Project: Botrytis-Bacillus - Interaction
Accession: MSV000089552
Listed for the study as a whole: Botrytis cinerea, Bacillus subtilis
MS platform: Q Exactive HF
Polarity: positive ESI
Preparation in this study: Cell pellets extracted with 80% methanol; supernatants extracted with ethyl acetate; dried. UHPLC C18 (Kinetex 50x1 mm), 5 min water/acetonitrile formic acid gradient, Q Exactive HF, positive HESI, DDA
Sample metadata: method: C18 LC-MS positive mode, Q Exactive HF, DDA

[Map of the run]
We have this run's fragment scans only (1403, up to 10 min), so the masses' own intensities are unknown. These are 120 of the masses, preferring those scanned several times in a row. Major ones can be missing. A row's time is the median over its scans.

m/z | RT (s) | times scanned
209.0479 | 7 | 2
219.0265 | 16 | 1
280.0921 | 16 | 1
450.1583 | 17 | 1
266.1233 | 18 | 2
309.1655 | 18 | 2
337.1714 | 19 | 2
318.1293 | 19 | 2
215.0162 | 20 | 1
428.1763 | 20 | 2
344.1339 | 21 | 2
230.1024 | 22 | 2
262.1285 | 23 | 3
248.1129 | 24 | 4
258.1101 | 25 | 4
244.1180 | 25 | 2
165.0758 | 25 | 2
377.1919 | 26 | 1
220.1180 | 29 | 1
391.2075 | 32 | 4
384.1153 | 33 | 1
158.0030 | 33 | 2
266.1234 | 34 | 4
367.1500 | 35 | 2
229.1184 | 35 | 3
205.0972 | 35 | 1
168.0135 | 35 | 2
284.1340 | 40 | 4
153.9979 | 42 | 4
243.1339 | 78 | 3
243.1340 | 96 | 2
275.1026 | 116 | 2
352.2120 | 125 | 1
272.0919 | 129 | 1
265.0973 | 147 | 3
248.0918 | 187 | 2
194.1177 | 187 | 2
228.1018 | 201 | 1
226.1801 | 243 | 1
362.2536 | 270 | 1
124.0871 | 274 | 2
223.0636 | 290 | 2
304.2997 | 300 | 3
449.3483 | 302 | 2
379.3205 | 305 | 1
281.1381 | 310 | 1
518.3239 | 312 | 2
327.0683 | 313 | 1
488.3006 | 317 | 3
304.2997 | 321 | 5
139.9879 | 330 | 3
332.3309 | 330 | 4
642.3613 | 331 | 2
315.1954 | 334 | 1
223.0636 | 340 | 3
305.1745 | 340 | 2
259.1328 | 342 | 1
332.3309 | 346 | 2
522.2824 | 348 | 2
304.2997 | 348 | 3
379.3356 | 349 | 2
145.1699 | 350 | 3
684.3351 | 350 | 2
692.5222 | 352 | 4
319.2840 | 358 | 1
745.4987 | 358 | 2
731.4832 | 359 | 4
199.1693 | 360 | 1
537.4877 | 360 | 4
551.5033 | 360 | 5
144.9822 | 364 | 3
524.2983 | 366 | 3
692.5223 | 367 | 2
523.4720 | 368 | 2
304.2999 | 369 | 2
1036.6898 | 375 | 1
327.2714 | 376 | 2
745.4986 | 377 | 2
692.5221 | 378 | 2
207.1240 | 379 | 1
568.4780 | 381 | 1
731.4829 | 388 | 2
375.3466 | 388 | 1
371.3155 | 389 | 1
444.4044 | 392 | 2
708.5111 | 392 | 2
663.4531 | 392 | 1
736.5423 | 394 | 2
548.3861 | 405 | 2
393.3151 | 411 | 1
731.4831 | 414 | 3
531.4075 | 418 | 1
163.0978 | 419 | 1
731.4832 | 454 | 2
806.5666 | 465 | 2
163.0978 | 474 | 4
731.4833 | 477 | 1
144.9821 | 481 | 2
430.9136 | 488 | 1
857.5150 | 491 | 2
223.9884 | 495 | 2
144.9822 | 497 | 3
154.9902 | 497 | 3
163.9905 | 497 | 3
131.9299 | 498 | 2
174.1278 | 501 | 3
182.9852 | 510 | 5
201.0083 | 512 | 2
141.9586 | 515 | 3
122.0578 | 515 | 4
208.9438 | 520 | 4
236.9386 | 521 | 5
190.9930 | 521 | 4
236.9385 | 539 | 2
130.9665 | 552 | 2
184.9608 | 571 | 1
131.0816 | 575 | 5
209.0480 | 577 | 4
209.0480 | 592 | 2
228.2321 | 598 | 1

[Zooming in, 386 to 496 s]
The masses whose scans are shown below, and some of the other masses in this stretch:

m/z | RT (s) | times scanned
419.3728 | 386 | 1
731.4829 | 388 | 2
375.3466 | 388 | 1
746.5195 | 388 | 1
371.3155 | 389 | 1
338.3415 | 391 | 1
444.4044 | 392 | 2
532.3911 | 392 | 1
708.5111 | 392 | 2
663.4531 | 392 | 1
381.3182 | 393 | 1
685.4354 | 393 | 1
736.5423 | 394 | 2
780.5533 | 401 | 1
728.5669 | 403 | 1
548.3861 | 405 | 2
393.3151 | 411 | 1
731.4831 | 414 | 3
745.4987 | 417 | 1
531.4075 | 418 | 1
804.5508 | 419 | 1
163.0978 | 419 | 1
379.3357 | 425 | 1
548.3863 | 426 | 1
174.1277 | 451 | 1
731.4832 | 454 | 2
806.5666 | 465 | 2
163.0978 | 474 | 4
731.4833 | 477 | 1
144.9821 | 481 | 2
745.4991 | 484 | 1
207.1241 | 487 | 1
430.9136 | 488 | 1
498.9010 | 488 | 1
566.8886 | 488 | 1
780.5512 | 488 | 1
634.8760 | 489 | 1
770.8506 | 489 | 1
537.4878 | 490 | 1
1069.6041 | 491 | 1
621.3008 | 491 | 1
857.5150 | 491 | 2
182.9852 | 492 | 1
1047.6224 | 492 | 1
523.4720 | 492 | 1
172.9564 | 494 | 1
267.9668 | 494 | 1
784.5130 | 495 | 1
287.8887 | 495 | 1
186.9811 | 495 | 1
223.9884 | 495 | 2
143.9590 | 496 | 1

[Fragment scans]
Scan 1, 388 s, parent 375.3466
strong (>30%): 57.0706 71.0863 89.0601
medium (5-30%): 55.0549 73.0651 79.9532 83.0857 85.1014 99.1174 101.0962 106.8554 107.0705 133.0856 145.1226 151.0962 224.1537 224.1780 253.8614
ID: [M+H]+ of C22H46O4; a weak lead is 1-[2-[2-(2-butoxyethoxy)ethoxy]ethoxy]dodecane, CCCCCCCCCCCCOCCOCCOCCOCCCC or something close to it. Class: Organooxygen compounds.
Peaks:
151.0962 C6H15O4+
145.1226 C8H17O2+
107.0705 C4H11O3+
101.0962 C6H13O+
99.1174 C7H15+
85.1014 C6H13+
83.0857 C6H11+
73.0651 C4H9O+
71.0863 C5H11+
57.0706 C4H9+
55.0549 C4H7+

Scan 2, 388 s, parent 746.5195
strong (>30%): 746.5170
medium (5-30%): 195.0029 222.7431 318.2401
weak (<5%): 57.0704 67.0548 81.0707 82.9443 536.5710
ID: Tentative composition C41H73NNaO9+. Another ion of the same compound would help confirm this.

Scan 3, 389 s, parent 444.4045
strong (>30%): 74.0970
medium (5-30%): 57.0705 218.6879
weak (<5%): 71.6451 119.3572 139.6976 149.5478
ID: Ion formula C26H54NO4+; adduct and structure open. This scan alone may not settle the call.
Ranked candidates for C26H53NO4 [M+H]+:
(1-hydroxy-3-octadecoxypropan-2-yl) N-butylcarbamate, CCCCCCCCCCCCCCCCCCOCC(CO)OC(=O)NCCCC, p=0.12
not listed, p=0.88
Peaks:
74.0970 C4H12N+
57.0705 C4H9+

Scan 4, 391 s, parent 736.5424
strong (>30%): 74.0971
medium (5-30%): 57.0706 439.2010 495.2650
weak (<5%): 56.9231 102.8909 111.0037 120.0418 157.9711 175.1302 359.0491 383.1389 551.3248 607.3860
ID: Tentative composition C51H71NNaO+. This scan alone may not settle the call.
Peaks:
495.2650 C35H36NaO+
74.0971 C4H12N+
57.0706 C4H9+

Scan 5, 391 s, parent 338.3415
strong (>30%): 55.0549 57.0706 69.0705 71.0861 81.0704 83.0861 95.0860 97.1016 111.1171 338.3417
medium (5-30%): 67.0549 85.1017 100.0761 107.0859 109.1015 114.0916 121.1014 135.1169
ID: Ion C22H44NO+, likely [M+H]+ of C22H43NO; structure open. Class: Fatty Acyls.
Peaks:
338.3417 C22H44NO+ precursor
135.1169 C10H15+
121.1014 C9H13+
114.0916 C6H12NO+
111.1171 C8H15+
109.1015 C8H13+
107.0859 C8H11+
100.0761 C5H10NO+
97.1016 C7H13+
95.0860 C7H11+
85.1017 C6H13+
83.0861 C6H11+
81.0704 C6H9+
71.0861 C5H11+
69.0705 C5H9+
67.0549 C5H7+
57.0706 C4H9+
55.0549 C4H7+

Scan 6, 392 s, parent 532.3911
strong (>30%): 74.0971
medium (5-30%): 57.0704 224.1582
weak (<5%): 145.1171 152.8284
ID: Ion formula C32H55NO3P+; adduct and structure open. Class: Benzene and substituted derivatives. This scan alone may not settle the call.
Peaks:
57.0704 C4H9+

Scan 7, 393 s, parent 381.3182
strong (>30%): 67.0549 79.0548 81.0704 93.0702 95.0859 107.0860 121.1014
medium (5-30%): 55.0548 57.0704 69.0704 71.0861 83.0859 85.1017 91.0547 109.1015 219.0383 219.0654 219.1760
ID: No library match. No confident formula. Low-mass fragments fit 121.1014 C9H13+, 109.1015 C8H13+, 107.0860 C8H11+, 95.0859 C7H11+, 93.0702 C7H9+, 91.0547 C7H7+, 85.1017 C6H13+, 83.0859 C6H11+, 81.0704 C6H9+, 79.0548 C6H7+, 71.0861 C5H11+, 69.0704 C5H9+, 57.0704 C4H9+.

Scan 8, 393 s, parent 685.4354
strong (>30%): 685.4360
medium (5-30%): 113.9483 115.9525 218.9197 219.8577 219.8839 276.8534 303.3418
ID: Ion formula C42H63NaO4P+; adduct and structure open. Another ion of the same compound would help confirm this.

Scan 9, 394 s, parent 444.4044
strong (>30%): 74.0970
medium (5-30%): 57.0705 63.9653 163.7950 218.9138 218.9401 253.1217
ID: Ion formula C26H54NO4+; adduct and structure open. This scan alone may not settle the call.
Ranked candidates for C26H53NO4 [M+H]+:
(1-hydroxy-3-octadecoxypropan-2-yl) N-butylcarbamate, CCCCCCCCCCCCCCCCCCOCC(CO)OC(=O)NCCCC, p=0.18
not listed, p=0.82
Peaks:
74.0970 C4H12N+
57.0705 C4H9+

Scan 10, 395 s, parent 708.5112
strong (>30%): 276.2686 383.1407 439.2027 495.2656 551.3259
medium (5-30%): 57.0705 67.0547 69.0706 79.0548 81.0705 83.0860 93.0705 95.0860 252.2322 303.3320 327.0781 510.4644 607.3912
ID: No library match. No confident formula. Low-mass fragments fit 95.0860 C7H11+, 83.0860 C6H11+, 81.0705 C6H9+, 67.0547 C5H7+.

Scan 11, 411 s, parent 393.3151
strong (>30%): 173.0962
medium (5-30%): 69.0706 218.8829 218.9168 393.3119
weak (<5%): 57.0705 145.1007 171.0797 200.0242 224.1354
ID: Ion C28H41O+, likely [M+H]+ of C28H40O; structure open.
Peaks:
393.3119 C28H41O+ precursor
173.0962 C12H13O+
69.0706 C5H9+

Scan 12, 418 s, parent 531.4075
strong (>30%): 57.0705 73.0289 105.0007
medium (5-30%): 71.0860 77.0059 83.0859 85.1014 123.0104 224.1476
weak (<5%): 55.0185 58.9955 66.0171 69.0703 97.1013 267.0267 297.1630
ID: [M+H]+ of C30H58O5S; probably CCCCCCCCCCCCOC(=O)CCSCCC(=O)OCCCCCCC(O)CCCCC or a near isomer. Class: Carboxylic acids and derivatives.
Peaks:
123.0104 C3H7O3S+
105.0007 C3H5O2S+
97.1013 C7H13+
85.1014 C6H13+
83.0859 C6H11+
77.0059 C2H5OS+
73.0289 C3H5O2+
71.0860 C5H11+
69.0703 C5H9+
57.0705 C4H9+
55.0185 C3H3O+

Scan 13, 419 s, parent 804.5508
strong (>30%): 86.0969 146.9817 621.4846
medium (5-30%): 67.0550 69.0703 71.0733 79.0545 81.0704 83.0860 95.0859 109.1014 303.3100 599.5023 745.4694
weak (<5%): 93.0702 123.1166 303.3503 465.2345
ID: Tentatively the lipid PC 36:4 (C44H80NO8P, [M+Na]+).
Peaks:
146.9817 C2H5NaO4P+
123.1166 C9H15+
109.1014 C8H13+
95.0859 C7H11+
86.0969 C5H12N+
83.0860 C6H11+
81.0704 C6H9+
79.0545 C6H7+
69.0703 C5H9+
67.0550 C5H7+

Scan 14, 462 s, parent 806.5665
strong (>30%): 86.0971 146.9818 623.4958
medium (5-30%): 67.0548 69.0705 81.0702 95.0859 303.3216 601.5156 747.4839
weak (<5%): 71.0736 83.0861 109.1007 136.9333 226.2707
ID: Ion C44H82NNaO8P+, likely [M+Na]+ of C44H82NO8P; structure open. Class: Glycerophospholipids.
Peaks:
601.5156 C37H70NaO4+
146.9818 C2H5NaO4P+
109.1007 C8H13+
95.0859 C7H11+
86.0971 C5H12N+
81.0702 C6H9+
69.0705 C5H9+
67.0548 C5H7+

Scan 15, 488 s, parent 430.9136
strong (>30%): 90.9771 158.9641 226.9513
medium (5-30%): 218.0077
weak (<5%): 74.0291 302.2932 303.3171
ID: Likely salt cluster ion.

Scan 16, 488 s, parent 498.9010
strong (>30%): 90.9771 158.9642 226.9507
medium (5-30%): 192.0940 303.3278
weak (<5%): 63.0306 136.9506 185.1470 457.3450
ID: Likely salt cluster ion.

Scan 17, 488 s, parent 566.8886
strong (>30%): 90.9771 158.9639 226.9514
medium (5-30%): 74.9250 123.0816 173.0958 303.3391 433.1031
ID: Likely salt cluster ion.

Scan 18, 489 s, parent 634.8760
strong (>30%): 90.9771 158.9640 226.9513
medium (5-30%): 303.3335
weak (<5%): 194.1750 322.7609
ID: Likely salt cluster ion.

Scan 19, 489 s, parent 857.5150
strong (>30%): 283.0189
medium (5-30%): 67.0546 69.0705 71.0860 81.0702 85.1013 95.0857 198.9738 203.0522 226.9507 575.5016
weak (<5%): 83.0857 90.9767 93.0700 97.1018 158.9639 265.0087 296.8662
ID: Ion C43H79NaO13P+, likely [M+Na]+ of C43H79O13P; structure open. Class: Glycerophospholipids.
Peaks:
575.5016 C35H68NaO4+
283.0189 C6H13NaO9P+
265.0087 C6H11NaO8P+
203.0522 C6H12NaO6+
95.0857 C7H11+
85.1013 C6H13+
81.0702 C6H9+
71.0860 C5H11+
69.0705 C5H9+
67.0546 C5H7+

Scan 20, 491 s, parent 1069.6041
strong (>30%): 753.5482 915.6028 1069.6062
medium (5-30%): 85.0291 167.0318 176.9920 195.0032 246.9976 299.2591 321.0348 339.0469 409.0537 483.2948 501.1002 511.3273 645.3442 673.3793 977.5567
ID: Tentative composition C50H95NaO20P+.
Peaks:
1069.6062 C50H95NaO20P+ precursor
977.5567 C47H87NaO17P+ (loss of C3H8O3)
753.5482 C41H78NaO10+
511.3273 C28H47O8+
299.2591 C18H35O3+
246.9976 C6H9NaO7P+
195.0032 C3H9NaO6P+
176.9920 C3H7NaO5P+
167.0318 C6H8NaO4+
85.0291 C4H5O2+

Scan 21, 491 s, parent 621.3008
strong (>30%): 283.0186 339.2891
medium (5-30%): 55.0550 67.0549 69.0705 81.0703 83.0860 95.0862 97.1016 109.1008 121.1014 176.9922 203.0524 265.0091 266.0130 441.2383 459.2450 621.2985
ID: Ion C27H51NaO12P+, likely [M+Na]+ of C27H51O12P; structure open. Class: Glycerophospholipids.
Peaks:
621.2985 C27H51NaO12P+ precursor
441.2383 C21H39NaO6P+ (loss of C6H12O6)
339.2891 C21H39O3+
283.0186 C6H13NaO9P+
265.0091 C6H11NaO8P+
203.0524 C6H12NaO6+
176.9922 C3H7NaO5P+
121.1014 C9H13+
109.1008 C8H13+
97.1016 C7H13+
95.0862 C7H11+
83.0860 C6H11+
81.0703 C6H9+
69.0705 C5H9+
67.0549 C5H7+
55.0550 C4H7+

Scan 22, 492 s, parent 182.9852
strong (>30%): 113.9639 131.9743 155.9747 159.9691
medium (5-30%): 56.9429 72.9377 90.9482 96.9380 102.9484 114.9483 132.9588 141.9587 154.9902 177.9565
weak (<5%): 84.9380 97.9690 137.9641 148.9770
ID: Likely inorganic or metal-containing ion.

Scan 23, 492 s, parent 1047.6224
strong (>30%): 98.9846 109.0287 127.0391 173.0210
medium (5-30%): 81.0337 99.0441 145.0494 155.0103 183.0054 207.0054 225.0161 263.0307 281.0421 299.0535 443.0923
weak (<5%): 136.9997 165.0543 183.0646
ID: Tentative composition C50H96O20P+.
Peaks:
299.0535 C9H16O9P+
281.0421 C9H14O8P+
225.0161 C6H10O7P+
207.0054 C6H8O6P+
183.0054 C4H8O6P+
173.0210 C3H10O6P+
155.0103 C3H8O5P+
145.0494 C6H9O4+
127.0391 C6H7O3+
109.0287 C6H5O2+
99.0441 C5H7O2+
98.9846 H4O4P+
81.0337 C5H5O+

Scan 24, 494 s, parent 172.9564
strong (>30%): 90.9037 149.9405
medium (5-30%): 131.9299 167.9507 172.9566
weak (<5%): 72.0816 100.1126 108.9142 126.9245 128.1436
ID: Likely inorganic or metal-containing ion.

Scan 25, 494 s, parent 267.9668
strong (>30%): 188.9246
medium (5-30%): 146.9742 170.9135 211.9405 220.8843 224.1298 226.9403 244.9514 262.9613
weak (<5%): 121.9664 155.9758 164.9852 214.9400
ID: Likely inorganic or metal-containing ion.

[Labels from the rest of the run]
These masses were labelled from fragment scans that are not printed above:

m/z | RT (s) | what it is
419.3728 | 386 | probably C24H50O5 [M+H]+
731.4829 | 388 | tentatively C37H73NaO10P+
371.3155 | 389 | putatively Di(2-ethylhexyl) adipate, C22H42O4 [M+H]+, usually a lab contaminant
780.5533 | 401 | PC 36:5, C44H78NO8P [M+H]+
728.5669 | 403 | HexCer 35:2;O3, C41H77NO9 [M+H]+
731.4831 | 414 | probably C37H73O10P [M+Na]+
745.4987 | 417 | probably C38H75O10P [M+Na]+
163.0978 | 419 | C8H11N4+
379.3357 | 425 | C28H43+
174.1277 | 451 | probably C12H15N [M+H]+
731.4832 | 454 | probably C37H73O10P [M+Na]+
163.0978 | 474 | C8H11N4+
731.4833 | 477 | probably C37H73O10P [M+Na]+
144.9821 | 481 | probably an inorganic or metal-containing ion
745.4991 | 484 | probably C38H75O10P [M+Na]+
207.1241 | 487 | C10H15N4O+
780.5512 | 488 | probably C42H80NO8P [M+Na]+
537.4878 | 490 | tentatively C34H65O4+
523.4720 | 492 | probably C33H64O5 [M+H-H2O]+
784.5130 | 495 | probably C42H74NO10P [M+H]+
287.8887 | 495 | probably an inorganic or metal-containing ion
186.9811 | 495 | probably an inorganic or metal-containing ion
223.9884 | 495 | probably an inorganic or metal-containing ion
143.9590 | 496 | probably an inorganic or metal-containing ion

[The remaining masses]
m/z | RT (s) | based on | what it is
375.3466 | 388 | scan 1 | tentatively 1-[2-[2-(2-butoxyethoxy)ethoxy]ethoxy]dodecane or an isomer, C22H46O4 [M+H]+, usually a lab contaminant
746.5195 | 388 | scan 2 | tentatively C41H73NNaO9+
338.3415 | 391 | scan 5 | probably C22H43NO [M+H]+
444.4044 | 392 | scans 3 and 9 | probably C26H54NO4+
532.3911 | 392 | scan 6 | probably C32H55NO3P+
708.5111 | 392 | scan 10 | unknown
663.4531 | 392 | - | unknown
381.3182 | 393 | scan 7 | unknown
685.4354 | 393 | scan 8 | probably C42H63NaO4P+
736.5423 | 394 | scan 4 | tentatively C51H71NNaO+
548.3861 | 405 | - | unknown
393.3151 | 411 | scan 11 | probably C28H40O [M+H]+
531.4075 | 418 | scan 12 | likely CCCCCCCCCCCCOC(=O)CCSCCC(=O)OCCCCCCC(O)CCCCC or an isomer, C30H58O5S [M+H]+, usually a lab contaminant
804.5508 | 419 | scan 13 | tentatively PC 36:4, C44H80NO8P [M+Na]+
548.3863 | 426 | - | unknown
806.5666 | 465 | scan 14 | probably C44H82NO8P [M+Na]+
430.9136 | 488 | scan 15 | probably a salt cluster ion
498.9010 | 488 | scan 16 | probably a salt cluster ion
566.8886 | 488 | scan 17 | probably a salt cluster ion
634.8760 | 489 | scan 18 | probably a salt cluster ion
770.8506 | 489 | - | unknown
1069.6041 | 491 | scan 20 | tentatively C50H95NaO20P+
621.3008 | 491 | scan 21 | probably C27H51O12P [M+Na]+
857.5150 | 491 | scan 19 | probably C43H79O13P [M+Na]+
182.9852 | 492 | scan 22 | probably an inorganic or metal-containing ion
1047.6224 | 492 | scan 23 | tentatively C50H96O20P+
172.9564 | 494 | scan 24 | probably an inorganic or metal-containing ion
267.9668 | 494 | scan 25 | probably an inorganic or metal-containing ion